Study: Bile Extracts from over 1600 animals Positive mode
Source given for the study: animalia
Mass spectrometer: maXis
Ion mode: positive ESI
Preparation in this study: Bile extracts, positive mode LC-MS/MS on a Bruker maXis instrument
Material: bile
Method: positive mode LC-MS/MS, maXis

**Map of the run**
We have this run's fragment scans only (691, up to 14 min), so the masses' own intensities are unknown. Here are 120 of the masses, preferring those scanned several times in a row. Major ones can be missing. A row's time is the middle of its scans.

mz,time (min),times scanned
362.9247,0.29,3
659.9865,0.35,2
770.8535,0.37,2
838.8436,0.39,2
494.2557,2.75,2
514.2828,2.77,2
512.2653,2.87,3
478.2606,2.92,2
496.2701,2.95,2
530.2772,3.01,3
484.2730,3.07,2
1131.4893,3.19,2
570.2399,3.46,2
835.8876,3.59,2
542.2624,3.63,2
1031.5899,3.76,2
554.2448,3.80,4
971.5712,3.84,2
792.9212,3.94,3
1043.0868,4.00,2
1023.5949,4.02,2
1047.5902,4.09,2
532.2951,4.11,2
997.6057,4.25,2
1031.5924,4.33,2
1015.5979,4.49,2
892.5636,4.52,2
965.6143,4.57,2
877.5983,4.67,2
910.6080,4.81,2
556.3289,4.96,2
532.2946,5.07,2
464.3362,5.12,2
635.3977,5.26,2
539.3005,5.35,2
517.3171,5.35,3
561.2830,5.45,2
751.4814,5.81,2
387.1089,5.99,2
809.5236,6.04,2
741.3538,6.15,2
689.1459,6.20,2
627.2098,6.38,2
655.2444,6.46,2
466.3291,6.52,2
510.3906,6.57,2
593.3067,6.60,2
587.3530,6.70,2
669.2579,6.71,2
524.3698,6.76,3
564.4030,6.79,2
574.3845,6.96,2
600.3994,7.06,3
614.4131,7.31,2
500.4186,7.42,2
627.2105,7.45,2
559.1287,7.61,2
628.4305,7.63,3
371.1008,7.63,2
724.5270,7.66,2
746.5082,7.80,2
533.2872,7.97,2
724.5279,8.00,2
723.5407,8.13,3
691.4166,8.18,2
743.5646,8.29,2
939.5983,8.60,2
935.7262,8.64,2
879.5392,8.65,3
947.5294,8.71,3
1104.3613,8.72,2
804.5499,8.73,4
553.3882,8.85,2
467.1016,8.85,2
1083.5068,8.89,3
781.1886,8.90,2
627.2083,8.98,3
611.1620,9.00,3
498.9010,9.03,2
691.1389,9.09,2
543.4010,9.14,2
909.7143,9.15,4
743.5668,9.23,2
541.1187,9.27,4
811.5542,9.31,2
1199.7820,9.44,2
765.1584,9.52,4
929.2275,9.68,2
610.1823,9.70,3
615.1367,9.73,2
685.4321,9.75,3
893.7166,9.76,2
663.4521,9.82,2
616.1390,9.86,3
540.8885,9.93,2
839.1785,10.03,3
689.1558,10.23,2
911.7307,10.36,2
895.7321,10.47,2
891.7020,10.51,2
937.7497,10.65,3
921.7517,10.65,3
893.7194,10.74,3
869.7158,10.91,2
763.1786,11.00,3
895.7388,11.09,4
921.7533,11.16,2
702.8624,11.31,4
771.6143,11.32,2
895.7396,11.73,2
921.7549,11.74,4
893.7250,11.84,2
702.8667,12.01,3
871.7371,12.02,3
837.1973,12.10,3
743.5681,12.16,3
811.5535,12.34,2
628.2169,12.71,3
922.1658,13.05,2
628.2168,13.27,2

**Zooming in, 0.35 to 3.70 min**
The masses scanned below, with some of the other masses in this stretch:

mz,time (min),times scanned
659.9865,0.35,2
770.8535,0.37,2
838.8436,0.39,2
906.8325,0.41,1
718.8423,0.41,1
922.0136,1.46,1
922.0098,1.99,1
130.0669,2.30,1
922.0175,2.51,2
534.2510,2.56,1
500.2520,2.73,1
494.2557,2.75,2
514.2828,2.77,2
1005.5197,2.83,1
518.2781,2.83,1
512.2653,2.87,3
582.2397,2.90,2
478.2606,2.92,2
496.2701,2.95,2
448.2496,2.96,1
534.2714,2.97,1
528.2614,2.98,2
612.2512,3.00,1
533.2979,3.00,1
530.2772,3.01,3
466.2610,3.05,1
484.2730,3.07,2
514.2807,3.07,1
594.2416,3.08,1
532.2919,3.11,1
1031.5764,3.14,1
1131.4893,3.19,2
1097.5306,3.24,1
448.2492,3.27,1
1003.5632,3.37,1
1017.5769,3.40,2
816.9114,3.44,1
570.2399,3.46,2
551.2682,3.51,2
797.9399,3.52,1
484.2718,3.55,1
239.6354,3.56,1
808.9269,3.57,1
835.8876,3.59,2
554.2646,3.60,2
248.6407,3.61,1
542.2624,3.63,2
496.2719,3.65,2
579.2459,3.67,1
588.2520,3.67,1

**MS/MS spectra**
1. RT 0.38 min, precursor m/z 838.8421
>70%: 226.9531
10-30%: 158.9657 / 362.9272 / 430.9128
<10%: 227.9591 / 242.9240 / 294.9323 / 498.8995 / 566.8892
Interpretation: Reads as salt cluster ion.

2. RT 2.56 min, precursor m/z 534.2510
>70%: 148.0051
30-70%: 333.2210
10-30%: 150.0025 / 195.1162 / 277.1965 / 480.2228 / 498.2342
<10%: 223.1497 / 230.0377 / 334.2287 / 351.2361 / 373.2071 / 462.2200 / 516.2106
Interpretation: Losses from the precursor: 3 H2O to 480.2228.

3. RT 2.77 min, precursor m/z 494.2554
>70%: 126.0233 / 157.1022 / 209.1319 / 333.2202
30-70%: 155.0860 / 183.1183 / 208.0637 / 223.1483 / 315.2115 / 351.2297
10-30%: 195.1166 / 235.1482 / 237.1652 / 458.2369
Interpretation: Assigned product ions: 333.2202 C24H29O+, 209.1319 C16H17+, 208.0637 C7H14NO4S+, 157.1022 C12H13+. The ion is C26H40NO6S+. Class: Steroids and steroid derivatives.

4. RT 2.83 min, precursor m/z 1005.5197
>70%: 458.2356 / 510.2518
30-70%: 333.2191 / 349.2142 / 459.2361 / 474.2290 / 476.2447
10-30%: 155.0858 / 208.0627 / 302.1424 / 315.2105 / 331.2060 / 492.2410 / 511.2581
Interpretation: Low-mass fragments fit 155.0858 C12H11+.

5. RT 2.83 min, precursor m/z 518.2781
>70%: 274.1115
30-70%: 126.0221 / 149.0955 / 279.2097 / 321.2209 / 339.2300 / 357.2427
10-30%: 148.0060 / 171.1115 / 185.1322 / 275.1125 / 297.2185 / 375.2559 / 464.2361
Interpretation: Unknown.

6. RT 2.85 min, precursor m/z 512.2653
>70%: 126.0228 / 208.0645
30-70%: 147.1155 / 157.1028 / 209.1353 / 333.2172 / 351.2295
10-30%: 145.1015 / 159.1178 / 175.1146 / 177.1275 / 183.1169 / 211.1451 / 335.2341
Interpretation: Fragments: 351.2295 C24H31O2+, 208.0645 C7H14NO4S+, 126.0228 C2H8NO3S+. The ion is C26H42NO7S+. Class: Steroids and steroid derivatives.

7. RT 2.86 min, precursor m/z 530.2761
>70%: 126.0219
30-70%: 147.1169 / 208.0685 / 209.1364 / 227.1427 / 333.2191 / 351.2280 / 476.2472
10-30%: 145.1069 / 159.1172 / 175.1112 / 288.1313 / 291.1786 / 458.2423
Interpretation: Ion C26H44NO8S+, likely [M+H]+ of C26H43NO8S; structure open.
Possible structures for C26H43NO8S [M+H]+ (probability): 15% CC(C=CC(=O)NCCS(=O)(=O)O)C1CCC2C3C(O)C(O)C4CC(O)CCC4(C)C3CC(O)C12C; 10% CC(CCC(=O)NCCS(=O)(=O)O)C1CCC2C3C(O)C(=O)C4CC(O)C(O)CC4(C)C3CCC12C (in silico); 75% none of these

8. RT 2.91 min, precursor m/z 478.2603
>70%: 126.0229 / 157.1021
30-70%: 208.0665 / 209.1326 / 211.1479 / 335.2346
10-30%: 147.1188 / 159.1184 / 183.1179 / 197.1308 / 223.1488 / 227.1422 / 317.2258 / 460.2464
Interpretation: The ion is C26H40NO5S+.

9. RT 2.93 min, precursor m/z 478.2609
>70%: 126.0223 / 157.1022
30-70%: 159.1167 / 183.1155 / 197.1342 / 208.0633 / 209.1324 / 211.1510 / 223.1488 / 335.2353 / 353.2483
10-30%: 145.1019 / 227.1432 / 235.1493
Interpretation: Assigned product ions: 157.1022 C12H13+, 126.0223 C2H8NO3S+. The ion is C26H40NO5S+.

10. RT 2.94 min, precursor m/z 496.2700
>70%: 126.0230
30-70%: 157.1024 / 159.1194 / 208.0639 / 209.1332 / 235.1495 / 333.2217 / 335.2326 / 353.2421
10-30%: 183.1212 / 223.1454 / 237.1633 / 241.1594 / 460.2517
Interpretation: Assigned product ions: 208.0639 C7H14NO4S+, 126.0230 C2H8NO3S+. Likely CC(CCC(=O)NCCS(=O)(=O)O)C1CCC2C3C(O)CC4CC(=O)CCC4(C)C3CC(O)C12C or a close isomer (C26H43NO7S, [M+H-H2O]+).
Possible structures (probability): 19% CC(CCC(=O)NCCS(=O)(=O)O)C1CCC2C3C(O)CC4CC(=O)CCC4(C)C3CC(O)C12C as [M+H-H2O]+; 11% CC(CCC(=O)NCCS(=O)(=O)O)C1CCC2C3CCC4CC(=O)CCC4(C)C3=CC(O)C12C as [M+H]+ (in silico); 70% none of these

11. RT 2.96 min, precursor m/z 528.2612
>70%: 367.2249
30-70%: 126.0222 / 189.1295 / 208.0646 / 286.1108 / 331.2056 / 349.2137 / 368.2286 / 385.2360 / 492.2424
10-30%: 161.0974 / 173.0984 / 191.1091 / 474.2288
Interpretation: Ion formula probably C26H42NO8S+. This spectrum alone may not be enough to confirm it.

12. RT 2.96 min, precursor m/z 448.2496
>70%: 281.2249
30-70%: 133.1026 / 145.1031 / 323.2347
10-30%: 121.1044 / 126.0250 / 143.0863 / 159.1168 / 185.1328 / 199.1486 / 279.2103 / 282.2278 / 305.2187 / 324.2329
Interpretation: Assigned product ions: 323.2347 C23H31O+, 281.2249 C21H29+, 145.1031 C8H17S+. Level 3: related to the [M+H-2H2O]+ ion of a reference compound, CC(CC(=O)NCCS(=O)(=O)O)C1CCC2C3C(O)CC4CC(O)CCC4(C)C3CCC12C, with -H2 (-2.0157 Da). 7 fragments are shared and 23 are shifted. That gives C25H38NO4S+. The formula is firmer than the structure.

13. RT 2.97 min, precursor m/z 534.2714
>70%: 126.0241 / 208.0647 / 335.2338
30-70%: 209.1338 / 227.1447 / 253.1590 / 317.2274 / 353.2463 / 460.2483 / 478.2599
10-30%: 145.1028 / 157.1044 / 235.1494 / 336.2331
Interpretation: Ion C28H40NO9+, likely [M+H]+ of C28H39NO9; structure open. This scan alone may not settle the call.

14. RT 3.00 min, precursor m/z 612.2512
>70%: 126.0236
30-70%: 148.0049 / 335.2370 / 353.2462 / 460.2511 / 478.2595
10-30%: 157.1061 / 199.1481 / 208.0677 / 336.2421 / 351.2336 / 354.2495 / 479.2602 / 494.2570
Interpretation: Ion formula probably C26H46NO11S2+.

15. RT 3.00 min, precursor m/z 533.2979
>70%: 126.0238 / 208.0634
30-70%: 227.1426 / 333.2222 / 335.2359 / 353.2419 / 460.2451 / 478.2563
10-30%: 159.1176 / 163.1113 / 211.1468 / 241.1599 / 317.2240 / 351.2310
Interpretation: Low-mass fragments fit 159.1176 C12H15+.

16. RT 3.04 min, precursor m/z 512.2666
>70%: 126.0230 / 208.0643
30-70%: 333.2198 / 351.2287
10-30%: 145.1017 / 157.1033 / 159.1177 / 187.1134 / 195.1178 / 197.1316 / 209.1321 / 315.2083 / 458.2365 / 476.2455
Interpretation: Level 3: related to the [M+H-H2O]+ ion of taurohyocholic acid, CC(CCC(=O)NCCS(=O)(=O)O)C1CCC2C3C(O)C(O)C4CC(O)CCC4(C)C3CCC12C, with +O -H2 (+13.9793 Da). 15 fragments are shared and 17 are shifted. That gives C26H42NO7S+. The link is tentative.

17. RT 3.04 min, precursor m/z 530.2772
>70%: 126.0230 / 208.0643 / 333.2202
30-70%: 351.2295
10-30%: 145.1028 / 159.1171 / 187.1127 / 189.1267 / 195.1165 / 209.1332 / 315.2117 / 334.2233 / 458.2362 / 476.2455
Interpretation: Ion C26H44NO8S+, likely [M+H]+ of C26H43NO8S; structure open.
Possible structures for C26H43NO8S [M+H]+ (probability): 10% CC(C=CC(=O)NCCS(=O)(=O)O)C1CCC2C3C(O)C(O)C4CC(O)CCC4(C)C3CC(O)C12C; 90% none of these

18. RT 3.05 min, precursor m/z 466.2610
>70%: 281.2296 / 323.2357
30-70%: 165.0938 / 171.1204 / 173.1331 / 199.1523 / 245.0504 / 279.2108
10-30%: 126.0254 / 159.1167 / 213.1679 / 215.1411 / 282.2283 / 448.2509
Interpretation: The ion is C25H40NO5S+. This ion alone may not settle the call.

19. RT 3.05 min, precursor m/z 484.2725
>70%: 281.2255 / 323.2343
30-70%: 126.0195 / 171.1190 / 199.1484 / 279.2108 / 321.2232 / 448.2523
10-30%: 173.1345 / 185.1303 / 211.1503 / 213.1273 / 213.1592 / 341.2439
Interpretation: The ion is C25H42NO6S+. Class: Steroids and steroid derivatives.

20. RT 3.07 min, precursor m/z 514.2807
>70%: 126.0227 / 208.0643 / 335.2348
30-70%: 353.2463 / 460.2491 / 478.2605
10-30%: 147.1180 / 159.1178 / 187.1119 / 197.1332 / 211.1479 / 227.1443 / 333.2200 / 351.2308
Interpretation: Ion C26H44NO7S+, likely [M+H]+ of C26H43NO7S; structure open.
Possible structures for C26H43NO7S [M+H]+ (probability): 11% 7-oxo-taurodeoxycholate, CC(CCC(=O)NCCS(=O)(=O)O)C1CCC2C3C(=O)CC4CC(O)CCC4(C)C3CC(O)C12C; 6% CC(CCC(=O)NCCS(=O)(=O)O)C1CCC2C3C(=O)C(O)C4CC(O)CCC4(C)C3CCC12C (in silico); 83% none of these

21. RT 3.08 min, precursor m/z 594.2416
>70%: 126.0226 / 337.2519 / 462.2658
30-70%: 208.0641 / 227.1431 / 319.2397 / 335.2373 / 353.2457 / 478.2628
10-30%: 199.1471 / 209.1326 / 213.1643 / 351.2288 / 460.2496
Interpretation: Ion formula probably C26H44NO10S2+. Class: Steroids and steroid derivatives.

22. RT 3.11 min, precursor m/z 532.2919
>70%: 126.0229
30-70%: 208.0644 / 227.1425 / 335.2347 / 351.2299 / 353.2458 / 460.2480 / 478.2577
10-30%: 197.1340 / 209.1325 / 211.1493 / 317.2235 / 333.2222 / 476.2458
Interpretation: Ion formula probably C26H46NO8S+.

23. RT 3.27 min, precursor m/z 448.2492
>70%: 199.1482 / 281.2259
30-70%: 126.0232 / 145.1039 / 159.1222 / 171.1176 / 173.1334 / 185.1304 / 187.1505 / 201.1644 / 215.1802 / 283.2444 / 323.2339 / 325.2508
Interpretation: The ion is C25H38NO4S+. Class: Steroids and steroid derivatives.

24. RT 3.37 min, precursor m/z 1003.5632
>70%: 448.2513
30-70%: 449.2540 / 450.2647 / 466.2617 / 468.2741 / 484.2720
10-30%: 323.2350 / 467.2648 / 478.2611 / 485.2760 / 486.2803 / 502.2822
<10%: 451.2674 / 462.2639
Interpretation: The ion is C50H87N2O14S2+.

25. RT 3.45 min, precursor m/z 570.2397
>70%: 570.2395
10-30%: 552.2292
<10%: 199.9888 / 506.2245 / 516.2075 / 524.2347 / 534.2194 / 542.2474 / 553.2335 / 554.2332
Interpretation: Tentative formulas, best first: C23H40NO15+, score 0.84. The first would be C23H39NO15 as [M+H]+. Losses from the precursor: H2O to 552.2292, 2 H2O to 534.2194, CH2O2 to 524.2347.

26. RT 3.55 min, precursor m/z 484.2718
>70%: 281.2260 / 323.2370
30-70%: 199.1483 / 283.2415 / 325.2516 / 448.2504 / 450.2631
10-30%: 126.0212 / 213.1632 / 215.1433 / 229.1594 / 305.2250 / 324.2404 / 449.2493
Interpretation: The ion is C25H42NO6S+.

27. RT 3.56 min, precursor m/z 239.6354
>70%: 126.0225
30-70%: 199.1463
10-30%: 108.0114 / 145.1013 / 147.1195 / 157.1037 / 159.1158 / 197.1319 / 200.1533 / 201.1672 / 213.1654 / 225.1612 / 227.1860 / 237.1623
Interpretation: Not annotated.

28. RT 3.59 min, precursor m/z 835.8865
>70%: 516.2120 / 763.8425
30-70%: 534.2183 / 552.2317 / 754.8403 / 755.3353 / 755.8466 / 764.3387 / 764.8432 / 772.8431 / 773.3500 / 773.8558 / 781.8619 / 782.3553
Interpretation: No annotation.

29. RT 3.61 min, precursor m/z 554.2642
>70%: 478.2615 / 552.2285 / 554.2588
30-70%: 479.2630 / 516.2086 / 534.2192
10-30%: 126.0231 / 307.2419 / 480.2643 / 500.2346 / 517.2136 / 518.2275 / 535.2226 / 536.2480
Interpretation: Losses from the precursor: 3 H2O to 500.2346.

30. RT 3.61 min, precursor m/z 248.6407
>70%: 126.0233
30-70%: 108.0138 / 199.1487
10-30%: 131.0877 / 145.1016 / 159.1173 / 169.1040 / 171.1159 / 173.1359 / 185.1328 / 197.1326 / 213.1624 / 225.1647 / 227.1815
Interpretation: Not annotated.

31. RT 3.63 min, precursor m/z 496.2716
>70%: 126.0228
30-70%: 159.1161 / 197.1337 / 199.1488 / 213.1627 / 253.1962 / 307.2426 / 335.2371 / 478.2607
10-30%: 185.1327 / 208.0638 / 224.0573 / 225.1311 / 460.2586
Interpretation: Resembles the [M+H-H2O]+ spectrum of taurohyocholic acid (CC(CCC(=O)NCCS(=O)(=O)O)C1CCC2C3C(O)C(O)C4CC(O)CCC4(C)C3CCC12C, m/z 498.2884); the precursor differs by -H2. (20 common, 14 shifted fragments) Ion formula C26H42NO6S+. Treat the relationship as a lead only.

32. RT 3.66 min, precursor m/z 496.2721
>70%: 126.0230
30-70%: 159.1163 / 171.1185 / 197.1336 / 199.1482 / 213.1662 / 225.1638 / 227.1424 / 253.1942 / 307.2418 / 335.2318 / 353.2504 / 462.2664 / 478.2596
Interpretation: Fragments: 478.2596 C26H40NO5S+, 213.1662 C13H25S+, 199.1482 C15H19+, 197.1336 C15H17+, 159.1163 C12H15+, 126.0230 C2H8NO3S+. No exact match. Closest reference: taurohyocholic acid, CC(CCC(=O)NCCS(=O)(=O)O)C1CCC2C3C(O)C(O)C4CC(O)CCC4(C)C3CCC12C ([M+H-H2O]+ 498.2884), shifted by -2.0157 (-H2). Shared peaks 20, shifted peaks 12. Ion formula C26H42NO6S+. The formula is firmer than the structure.

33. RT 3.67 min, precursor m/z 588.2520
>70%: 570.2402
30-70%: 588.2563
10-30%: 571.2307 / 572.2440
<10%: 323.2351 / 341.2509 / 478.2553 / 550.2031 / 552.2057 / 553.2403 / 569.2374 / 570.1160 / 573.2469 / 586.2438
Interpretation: Tentative formulas, best first: C25H44NNaO11P+, score 0.74. The first would be C25H44NO11P as [M+Na]+. Under C25H44NNaO11P+: assigned ions: 571.2307 C25H41NaO11P+, 570.2402 C25H42NNaO10P+. Losses from the precursor: H2O to 570.2402.

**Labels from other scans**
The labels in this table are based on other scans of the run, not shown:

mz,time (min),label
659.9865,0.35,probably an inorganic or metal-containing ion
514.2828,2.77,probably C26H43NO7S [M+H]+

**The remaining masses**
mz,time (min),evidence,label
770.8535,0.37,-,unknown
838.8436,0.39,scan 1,probably a salt cluster ion
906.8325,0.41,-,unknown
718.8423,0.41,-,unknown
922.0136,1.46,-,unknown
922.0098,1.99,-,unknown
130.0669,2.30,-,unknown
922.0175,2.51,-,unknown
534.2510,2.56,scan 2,unknown
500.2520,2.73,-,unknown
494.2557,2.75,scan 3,C26H40NO6S+
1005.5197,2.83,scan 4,unknown
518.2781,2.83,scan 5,unknown
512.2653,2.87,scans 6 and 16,C26H42NO7S+
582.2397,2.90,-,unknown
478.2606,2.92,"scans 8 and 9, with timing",probably [M+H-2H2O]+ of the molecule that gives 496.2701 (C26H43NO7S)
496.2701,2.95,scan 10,"likely CC(CCC(=O)NCCS(=O)(=O)O)C1CCC2C3C(O)CC4CC(=O)CCC4(C)C3CC(O)C12C or an isomer, C26H43NO7S [M+H-H2O]+"
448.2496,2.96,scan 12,C25H38NO4S+
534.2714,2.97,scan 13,probably C28H39NO9 [M+H]+
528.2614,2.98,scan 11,tentatively C26H42NO8S+
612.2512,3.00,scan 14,tentatively C26H46NO11S2+
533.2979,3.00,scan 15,unknown
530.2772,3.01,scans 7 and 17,probably C26H43NO8S [M+H]+
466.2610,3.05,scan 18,probably C25H40NO5S+
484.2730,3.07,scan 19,C25H42NO6S+
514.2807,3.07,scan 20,probably C26H43NO7S [M+H]+
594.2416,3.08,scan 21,tentatively C26H44NO10S2+
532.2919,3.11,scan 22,tentatively C26H46NO8S+
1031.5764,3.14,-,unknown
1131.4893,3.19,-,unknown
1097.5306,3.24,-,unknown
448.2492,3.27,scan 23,C25H38NO4S+
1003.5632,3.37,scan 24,C50H87N2O14S2+
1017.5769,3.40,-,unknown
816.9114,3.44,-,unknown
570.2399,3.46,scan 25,unknown
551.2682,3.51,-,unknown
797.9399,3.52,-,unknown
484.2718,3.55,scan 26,C25H42NO6S+
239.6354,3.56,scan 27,unknown
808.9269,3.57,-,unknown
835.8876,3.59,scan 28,unknown
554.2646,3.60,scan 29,unknown
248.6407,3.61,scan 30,unknown
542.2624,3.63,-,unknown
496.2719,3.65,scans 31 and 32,C26H42NO6S+
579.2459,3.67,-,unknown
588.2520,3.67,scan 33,unknown

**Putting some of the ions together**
- At 2.95 min, 2 masses probably come from one molecule, likely CC(CCC(=O)NCCS(=O)(=O)O)C1CCC2C3C(O)CC4CC(=O)CCC4(C)C3CC(O)C12C or an isomer (C26H43NO7S): 496.2701 [M+H-H2O]+ and 478.2606 [M+H-2H2O]+.